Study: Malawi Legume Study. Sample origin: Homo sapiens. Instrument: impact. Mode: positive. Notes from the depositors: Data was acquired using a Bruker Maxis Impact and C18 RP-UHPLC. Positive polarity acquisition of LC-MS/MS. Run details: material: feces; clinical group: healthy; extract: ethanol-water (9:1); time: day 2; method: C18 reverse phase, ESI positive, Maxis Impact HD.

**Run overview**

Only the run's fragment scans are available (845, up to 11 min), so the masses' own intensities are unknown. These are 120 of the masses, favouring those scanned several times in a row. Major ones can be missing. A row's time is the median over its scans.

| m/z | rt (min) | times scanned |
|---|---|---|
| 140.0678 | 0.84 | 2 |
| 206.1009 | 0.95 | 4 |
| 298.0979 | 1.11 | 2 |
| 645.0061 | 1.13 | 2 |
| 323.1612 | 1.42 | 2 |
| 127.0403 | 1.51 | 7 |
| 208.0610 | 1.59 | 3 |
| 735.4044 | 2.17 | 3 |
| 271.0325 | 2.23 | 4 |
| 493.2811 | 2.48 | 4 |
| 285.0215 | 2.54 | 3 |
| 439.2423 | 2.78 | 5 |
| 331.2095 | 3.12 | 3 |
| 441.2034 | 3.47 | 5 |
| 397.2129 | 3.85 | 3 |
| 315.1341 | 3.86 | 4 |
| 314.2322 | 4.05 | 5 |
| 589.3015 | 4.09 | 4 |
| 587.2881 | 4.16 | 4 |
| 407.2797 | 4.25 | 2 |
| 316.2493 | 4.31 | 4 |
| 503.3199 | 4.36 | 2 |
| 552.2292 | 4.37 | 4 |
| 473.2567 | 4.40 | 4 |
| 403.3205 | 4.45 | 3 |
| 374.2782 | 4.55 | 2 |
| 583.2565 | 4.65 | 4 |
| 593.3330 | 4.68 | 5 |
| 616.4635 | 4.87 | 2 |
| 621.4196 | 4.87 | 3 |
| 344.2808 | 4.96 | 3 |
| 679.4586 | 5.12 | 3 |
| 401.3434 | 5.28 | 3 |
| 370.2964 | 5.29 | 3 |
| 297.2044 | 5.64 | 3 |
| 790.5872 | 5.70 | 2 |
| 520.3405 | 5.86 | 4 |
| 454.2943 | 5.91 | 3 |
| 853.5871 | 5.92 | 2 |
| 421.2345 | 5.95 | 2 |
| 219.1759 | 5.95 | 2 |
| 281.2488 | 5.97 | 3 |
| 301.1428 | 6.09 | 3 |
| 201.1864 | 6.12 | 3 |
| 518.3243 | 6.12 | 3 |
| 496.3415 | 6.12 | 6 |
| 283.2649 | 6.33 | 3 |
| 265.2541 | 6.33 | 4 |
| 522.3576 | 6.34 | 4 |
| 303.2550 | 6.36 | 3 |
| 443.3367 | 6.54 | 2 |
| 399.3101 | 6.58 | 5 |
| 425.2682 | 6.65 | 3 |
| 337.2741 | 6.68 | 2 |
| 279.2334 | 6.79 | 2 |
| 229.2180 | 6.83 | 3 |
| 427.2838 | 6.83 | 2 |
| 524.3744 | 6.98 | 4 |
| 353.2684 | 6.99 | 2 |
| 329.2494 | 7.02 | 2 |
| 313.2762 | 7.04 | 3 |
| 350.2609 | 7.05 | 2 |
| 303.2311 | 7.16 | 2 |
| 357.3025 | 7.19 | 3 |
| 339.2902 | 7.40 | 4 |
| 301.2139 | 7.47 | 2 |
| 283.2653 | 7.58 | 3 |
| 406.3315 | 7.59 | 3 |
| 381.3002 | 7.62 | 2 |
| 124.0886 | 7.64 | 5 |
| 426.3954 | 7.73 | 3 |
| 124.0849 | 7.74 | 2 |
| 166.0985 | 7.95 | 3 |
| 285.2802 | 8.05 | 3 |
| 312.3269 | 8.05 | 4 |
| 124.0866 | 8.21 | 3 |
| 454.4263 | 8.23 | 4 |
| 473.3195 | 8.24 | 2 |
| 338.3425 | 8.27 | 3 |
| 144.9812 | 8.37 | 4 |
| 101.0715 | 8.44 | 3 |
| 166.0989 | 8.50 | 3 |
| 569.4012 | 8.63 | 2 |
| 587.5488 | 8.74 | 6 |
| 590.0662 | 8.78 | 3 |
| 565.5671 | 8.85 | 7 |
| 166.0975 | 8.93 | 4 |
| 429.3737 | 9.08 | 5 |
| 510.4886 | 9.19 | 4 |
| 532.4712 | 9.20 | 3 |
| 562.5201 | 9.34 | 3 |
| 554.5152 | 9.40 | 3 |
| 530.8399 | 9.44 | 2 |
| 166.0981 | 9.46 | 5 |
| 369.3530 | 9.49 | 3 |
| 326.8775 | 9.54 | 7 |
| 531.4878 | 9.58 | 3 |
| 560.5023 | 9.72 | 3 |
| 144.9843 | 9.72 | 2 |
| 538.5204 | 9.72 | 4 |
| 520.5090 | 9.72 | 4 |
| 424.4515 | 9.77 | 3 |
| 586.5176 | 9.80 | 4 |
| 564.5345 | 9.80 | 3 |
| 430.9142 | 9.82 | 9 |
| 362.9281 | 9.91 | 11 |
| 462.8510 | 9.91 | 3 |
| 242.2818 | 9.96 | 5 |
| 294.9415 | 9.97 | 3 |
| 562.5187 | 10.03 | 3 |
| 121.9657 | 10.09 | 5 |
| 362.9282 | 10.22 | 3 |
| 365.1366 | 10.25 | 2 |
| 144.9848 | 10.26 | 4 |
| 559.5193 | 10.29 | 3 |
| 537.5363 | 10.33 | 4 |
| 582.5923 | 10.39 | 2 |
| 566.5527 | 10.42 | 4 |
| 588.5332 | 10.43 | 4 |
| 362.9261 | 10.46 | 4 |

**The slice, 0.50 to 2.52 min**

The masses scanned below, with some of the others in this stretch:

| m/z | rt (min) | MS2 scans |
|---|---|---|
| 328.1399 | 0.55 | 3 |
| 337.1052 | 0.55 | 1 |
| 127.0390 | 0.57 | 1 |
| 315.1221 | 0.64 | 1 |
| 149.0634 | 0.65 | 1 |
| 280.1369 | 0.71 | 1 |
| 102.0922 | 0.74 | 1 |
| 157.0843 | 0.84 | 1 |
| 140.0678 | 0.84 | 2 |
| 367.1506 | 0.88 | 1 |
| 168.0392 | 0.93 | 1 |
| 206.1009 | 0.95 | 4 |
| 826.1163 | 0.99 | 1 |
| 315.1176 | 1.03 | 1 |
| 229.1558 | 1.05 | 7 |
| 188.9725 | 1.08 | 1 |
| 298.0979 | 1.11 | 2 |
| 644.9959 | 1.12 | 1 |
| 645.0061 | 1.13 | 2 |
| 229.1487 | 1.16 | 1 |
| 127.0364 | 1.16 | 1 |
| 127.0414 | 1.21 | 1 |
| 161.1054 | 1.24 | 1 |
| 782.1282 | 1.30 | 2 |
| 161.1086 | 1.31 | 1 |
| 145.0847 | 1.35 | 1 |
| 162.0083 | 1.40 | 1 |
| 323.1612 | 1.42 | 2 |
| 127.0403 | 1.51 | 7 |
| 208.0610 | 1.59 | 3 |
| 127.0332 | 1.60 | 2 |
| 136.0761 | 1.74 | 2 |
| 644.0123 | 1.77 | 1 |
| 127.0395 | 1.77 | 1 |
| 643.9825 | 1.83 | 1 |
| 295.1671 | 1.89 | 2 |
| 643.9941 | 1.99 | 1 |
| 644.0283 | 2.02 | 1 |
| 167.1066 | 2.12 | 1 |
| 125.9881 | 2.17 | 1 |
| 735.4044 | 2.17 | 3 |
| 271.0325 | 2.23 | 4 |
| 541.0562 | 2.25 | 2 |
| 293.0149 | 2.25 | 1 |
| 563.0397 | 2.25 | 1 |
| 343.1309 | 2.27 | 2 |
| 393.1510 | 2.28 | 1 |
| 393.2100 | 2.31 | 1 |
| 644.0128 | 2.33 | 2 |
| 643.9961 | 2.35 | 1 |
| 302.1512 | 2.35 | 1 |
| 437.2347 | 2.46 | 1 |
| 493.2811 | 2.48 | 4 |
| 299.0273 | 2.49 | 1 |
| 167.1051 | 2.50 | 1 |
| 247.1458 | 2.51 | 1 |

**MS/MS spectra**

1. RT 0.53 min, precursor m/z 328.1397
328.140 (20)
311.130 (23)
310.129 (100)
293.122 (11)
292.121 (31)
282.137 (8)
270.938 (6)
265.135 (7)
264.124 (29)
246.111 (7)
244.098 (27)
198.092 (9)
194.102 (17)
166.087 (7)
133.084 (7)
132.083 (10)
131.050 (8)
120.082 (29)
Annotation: Tentatively O=CC(NC(Cc1ccccc1)C(=O)O)C(O)C(O)C(O)CO (C15H21NO7, [M+H]+). (p = 0.55). Class: Carboxylic acids and derivatives.
Assigned peaks: 120.082 = C8H10N+; 131.050 = C9H7O+; 166.087 = C9H12NO2+; 194.102 = C7H16NO5+; 198.092 = C13H12NO+; 244.098 = C14H14NO3+; 264.124 = C14H18NO4+ (loss of CH2O2 + H2O); 282.137 = C14H20NO5+ (loss of CH2O2); 292.121 = C15H18NO5+ (loss of 2 H2O); 310.129 = C15H20NO6+ (loss of H2O); 328.140 = precursor
Ranked candidates for C15H21NO7 [M+H]+: O=CC(NC(Cc1ccccc1)C(=O)O)C(O)C(O)C(O)CO: 0.55; something else: 0.45

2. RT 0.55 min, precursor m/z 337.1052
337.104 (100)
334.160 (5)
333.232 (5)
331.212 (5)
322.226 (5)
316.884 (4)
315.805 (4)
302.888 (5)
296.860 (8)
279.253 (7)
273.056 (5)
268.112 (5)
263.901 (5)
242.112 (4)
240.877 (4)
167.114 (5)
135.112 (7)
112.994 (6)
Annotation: Ion formula probably C18H18NaO5+. Another ion of the same compound would help confirm this.

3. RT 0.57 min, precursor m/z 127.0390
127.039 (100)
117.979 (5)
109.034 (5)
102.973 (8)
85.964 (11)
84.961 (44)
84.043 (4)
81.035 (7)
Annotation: Reads as inorganic or metal-containing ion. (p = 0.80)

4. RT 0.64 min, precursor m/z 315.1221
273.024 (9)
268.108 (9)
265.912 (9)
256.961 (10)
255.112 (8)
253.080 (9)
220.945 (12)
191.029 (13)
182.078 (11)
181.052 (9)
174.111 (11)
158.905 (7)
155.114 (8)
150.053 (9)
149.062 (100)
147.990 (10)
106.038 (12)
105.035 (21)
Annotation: Ion formula probably C18H19O5+. Some main peaks are unassigned, so the spectrum may be mixed.

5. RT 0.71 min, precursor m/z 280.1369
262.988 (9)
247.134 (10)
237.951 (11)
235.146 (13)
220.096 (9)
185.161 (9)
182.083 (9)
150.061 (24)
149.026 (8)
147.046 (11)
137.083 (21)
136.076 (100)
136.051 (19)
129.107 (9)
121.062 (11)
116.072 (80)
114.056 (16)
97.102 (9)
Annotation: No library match. Candidate ion formulas, none certain: C15H22NO2S+, score 0.39. Low-mass fragments fit 116.072 C5H10NO2+, 114.056 C5H8NO2+, 97.102 C7H13+.

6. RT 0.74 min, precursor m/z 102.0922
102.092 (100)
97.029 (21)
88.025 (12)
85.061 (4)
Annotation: Ion formula probably C5H12NO+. This scan alone may not settle the call.

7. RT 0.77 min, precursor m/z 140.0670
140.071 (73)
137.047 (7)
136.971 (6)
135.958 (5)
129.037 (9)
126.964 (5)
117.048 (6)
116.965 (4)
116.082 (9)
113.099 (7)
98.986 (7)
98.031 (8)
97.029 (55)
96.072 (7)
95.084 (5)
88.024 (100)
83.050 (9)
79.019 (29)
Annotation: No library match. No formula scored well.

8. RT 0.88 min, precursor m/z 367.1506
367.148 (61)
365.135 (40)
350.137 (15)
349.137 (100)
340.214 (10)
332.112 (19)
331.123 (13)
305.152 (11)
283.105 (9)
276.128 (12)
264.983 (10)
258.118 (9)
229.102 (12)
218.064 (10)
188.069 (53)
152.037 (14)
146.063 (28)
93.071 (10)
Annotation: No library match. Candidate ion formulas, none certain: C15H24N2NaO7+, score 0.12. Low-mass fragments fit 93.071 C7H9+.

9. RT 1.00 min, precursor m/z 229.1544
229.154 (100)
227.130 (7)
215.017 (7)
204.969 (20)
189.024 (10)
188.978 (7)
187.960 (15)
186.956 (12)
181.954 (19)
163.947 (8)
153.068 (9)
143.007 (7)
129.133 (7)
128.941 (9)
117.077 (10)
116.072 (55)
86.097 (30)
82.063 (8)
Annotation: C11H21N2O3+; most likely C11H20N2O3 as [M+H]+. No structure assigned.

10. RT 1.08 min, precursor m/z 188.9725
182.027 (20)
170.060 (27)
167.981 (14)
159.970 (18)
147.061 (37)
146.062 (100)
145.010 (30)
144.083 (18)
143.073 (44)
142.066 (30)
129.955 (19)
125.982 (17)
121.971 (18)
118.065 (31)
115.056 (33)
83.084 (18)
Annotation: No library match. No formula scored well.

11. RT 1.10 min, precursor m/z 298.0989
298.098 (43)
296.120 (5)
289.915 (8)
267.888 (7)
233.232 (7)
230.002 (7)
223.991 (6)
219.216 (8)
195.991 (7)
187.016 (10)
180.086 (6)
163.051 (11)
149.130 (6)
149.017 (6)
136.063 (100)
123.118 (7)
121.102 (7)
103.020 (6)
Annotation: C11H16N5O3S+; most likely C11H15N5O3S as [M+H]+. No structure assigned. (p = 0.70).
Assigned peaks: 136.063 = C5H6N5+; 149.017 = C7H5N2S+; 163.051 = C8H7N2O2+; 298.098 = precursor

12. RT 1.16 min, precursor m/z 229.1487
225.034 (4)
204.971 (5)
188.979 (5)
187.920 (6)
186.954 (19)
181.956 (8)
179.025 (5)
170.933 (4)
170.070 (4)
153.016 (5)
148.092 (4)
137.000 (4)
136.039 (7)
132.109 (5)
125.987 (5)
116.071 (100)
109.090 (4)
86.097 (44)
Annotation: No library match. No formula scored well. Low-mass fragments fit 86.097 C5H12N+.

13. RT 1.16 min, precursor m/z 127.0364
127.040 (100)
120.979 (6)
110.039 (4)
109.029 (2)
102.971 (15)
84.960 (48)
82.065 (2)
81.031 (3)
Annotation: Reads as inorganic or metal-containing ion. (p = 0.80)

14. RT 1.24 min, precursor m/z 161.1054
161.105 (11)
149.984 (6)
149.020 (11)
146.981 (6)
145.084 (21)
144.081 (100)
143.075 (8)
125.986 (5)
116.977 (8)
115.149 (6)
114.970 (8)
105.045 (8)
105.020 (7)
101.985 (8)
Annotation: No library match. No formula scored well.

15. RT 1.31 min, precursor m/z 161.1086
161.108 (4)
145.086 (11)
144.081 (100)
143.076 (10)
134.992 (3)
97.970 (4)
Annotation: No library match. Candidate ion formulas, none certain: C10H13N2+, score 0.94. If right, neutral C10H12N2, [M+H]+. Low-mass fragments fit 144.081 C10H10N+.

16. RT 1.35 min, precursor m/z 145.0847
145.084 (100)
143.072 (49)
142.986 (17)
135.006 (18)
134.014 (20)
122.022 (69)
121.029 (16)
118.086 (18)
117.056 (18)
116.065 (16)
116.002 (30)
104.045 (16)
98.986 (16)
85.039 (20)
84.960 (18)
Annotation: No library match. No formula scored well. Low-mass fragments fit 85.039 C3H5N2O+.

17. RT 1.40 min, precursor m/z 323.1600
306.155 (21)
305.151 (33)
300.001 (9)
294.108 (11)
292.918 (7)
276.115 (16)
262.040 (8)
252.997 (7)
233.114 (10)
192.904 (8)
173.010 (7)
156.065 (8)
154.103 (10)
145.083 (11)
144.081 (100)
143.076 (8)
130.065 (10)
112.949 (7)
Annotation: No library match. No formula scored well. Losses from the precursor: H2O to 305.151. Low-mass fragments fit 144.081 C10H10N+.

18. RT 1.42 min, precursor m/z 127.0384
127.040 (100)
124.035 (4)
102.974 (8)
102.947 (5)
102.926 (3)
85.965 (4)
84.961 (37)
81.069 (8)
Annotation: Reads as inorganic or metal-containing ion. (p = 0.80)

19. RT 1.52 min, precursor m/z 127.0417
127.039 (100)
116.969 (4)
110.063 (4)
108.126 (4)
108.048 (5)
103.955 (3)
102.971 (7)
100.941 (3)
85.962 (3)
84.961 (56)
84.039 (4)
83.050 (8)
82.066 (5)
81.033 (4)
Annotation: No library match. No formula scored well. Low-mass fragments fit 83.050 C5H7O+.

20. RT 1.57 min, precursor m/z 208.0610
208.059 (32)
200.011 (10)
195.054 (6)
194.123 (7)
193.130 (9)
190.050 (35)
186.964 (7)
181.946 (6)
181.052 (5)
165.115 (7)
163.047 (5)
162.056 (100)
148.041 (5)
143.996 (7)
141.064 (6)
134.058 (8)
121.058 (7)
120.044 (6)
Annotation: C10H10NO4+; most likely C10H9NO4 as [M+H]+. No structure assigned. (p = 0.79).
Assigned peaks: 120.044 = C7H6NO+ (loss of C3H4O3); 148.041 = C8H6NO2+ (loss of C2H4O2); 162.056 = C9H8NO2+ (loss of CH2O2); 190.050 = C10H8NO3+ (loss of H2O)

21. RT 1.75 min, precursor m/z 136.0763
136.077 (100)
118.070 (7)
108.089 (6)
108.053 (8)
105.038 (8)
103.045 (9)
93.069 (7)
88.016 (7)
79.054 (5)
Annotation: Ion formula probably C8H10NO+.

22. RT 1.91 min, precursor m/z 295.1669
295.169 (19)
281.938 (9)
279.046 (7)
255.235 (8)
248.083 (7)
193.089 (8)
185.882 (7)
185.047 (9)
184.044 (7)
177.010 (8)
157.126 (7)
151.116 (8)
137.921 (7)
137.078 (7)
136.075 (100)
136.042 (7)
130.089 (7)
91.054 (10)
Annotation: C15H23N2O4+; most likely C15H22N2O4 as [M+H]+. No structure assigned. (p = 0.83).
Assigned peaks: 91.054 = C7H7+; 136.075 = C8H10NO+; 295.169 = precursor

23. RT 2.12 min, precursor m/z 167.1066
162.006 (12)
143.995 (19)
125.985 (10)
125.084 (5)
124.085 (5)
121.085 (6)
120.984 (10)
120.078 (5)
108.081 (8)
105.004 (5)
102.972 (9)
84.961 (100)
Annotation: Ion formula probably C10H15O2+. Some main peaks are unassigned, so the spectrum may be mixed.

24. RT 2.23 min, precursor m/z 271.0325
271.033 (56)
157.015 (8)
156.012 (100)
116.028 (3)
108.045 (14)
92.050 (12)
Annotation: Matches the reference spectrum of sulfamethizole. Formula C9H10N4O2S2, ion [M+H]+, structure c1(C)nnc(NS(=O)(=O)c2ccc(N)cc2)s1.
Assigned peaks: 92.050 = C6H6N+ from *c1ccc(N)cc1; 108.045 = C6H6NO+; 116.028 = C3H6N3S+; 156.012 = C6H6NO2S+ from *S(=O)(=O)c1ccc(N)cc1; 271.033 = precursor

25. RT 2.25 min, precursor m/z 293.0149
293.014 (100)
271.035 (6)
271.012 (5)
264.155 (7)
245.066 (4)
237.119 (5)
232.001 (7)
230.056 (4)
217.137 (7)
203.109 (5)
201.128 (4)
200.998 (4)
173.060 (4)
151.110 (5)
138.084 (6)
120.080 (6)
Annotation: Comes out with scan 24, and together they fit one molecule, C9H10N4O2S2, as [M+H]+ there and [M+Na]+ here. The ion is then C9H10N4NaO2S2+.

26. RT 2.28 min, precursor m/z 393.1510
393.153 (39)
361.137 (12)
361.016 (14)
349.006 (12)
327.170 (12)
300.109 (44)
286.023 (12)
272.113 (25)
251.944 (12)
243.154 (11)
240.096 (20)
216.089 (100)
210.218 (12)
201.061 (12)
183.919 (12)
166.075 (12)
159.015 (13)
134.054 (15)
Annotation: Ion formula probably C16H21N6O6+. This scan alone may not settle the call. (p = 0.72).
Assigned peaks: 240.096 = C5H14N5O6+; 393.153 = precursor
Ranked candidates for C16H20N6O6 [M+H]+: COC(=O)NC(C(=O)OC)C(O)Cc1c(C)nc2n(C)c3nc[nH]c3c(=O)n12: 0.25; something else: 0.75

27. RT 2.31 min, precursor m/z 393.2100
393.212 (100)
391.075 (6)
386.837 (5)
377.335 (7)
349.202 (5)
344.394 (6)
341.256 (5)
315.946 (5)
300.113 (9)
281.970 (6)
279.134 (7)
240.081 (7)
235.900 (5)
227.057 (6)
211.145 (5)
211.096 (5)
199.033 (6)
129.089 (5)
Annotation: Ion formula C16H34NaO9+; adduct and structure open. Another ion of the same compound would help confirm this.

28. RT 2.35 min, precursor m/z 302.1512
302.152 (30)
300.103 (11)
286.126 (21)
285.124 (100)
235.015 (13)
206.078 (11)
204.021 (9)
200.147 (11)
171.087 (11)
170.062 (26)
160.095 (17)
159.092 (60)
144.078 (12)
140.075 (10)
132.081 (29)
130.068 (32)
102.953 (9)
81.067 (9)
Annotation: [M+H]+ of C16H19N3O3; a weak lead is trp-pro, NC(Cc1c[nH]c2ccccc12)C(=O)N1CCCC1C(=O)O or something close to it. (p = 0.58). Class: Carboxylic acids and derivatives.
Assigned peaks: 132.081 = C9H10N+; 144.078 = C5H10N3O2+; 159.092 = C10H11N2+; 170.062 = C11H8NO+; 285.124 = C16H17N2O3+ (loss of NH3); 302.152 = precursor
Ranked candidates for C16H19N3O3 [M+H]+: trp-pro, NC(Cc1c[nH]c2ccccc12)C(=O)N1CCCC1C(=O)O: 0.44; NC(Cc1cc2ccccc2[nH]1)C(=O)N1CCCC1C(=O)O: 0.04; COC(=O)C1(NC(=O)C(N)Cc2c[nH]c3ccccc23)CC1: 0.03; something else: 0.49

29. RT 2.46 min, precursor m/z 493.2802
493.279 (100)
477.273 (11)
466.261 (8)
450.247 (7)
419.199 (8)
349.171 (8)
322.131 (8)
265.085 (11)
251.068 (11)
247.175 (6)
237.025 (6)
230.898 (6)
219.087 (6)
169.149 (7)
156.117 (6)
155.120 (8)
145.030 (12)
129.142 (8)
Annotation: Ion formula C28H37N4O4+; adduct and structure open. This scan alone may not settle the call.

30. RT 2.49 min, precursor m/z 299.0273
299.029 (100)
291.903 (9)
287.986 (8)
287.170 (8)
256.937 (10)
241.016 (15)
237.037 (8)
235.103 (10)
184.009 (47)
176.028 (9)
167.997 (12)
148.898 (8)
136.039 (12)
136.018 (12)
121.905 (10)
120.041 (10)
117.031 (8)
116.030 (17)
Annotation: Ion formula C10H11N4O3S2+; adduct and structure open. This scan alone may not settle the call.

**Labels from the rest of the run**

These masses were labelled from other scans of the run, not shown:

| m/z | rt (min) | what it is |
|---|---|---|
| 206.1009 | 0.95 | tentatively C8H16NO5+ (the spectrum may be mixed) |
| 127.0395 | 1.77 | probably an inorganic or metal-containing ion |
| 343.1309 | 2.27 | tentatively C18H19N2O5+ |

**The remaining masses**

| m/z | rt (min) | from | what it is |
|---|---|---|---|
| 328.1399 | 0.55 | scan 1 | tentatively O=CC(NC(Cc1ccccc1)C(=O)O)C(O)C(O)C(O)CO, C15H21NO7 [M+H]+ |
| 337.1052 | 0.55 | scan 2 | tentatively C18H18NaO5+ |
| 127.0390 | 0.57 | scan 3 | probably an inorganic or metal-containing ion |
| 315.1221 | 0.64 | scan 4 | tentatively C18H19O5+ (the spectrum may be mixed) |
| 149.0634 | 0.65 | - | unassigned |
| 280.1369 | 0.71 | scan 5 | unassigned |
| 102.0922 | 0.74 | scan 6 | tentatively C5H12NO+ |
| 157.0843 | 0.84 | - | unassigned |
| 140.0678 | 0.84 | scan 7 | unassigned |
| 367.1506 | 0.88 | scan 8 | unassigned |
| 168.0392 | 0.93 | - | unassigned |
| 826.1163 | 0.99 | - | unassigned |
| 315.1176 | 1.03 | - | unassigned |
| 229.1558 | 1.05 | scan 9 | probably C11H20N2O3 [M+H]+ |
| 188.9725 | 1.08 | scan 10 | unassigned |
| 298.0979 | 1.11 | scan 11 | probably C11H15N5O3S [M+H]+ |
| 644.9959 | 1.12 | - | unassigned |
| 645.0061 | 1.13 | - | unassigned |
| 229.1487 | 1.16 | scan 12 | unassigned |
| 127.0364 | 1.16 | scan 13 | probably an inorganic or metal-containing ion |
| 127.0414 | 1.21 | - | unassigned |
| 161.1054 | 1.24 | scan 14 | unassigned |
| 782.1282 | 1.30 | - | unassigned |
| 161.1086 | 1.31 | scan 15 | unassigned |
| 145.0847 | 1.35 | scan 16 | unassigned |
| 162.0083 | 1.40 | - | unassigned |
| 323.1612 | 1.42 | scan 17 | unassigned |
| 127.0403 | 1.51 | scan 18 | probably an inorganic or metal-containing ion |
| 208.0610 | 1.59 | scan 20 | probably C10H9NO4 [M+H]+ |
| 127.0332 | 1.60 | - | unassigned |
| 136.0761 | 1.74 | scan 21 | tentatively C8H10NO+ |
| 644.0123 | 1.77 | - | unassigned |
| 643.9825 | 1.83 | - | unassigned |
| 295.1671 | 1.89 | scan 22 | probably C15H22N2O4 [M+H]+ |
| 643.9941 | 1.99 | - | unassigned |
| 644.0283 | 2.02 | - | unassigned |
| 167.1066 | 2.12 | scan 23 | tentatively C10H15O2+ (the spectrum may be mixed) |
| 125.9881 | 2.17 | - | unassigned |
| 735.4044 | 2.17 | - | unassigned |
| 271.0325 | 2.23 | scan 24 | putatively sulfamethizole, C9H10N4O2S2 [M+H]+, often an added standard |
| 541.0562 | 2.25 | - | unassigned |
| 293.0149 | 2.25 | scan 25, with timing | probably [M+Na]+ of the molecule that gives 271.0325 (putatively sulfamethizole), often an added standard |
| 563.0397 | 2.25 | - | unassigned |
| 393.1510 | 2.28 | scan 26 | tentatively C16H21N6O6+ |
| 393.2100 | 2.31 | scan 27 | probably C16H34NaO9+ |
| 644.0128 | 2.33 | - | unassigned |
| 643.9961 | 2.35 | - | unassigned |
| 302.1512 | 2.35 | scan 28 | tentatively trp-pro or an isomer, C16H19N3O3 [M+H]+ |
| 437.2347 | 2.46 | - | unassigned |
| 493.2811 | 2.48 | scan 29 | probably C28H37N4O4+ |
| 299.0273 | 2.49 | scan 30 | probably C10H11N4O3S2+ |
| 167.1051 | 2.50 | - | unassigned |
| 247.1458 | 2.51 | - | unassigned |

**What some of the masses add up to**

- At 2.23 min, 2 masses probably come from one molecule, putatively sulfamethizole (C9H10N4O2S2), often an added standard: 271.0325 [M+H]+ and 293.0149 [M+Na]+.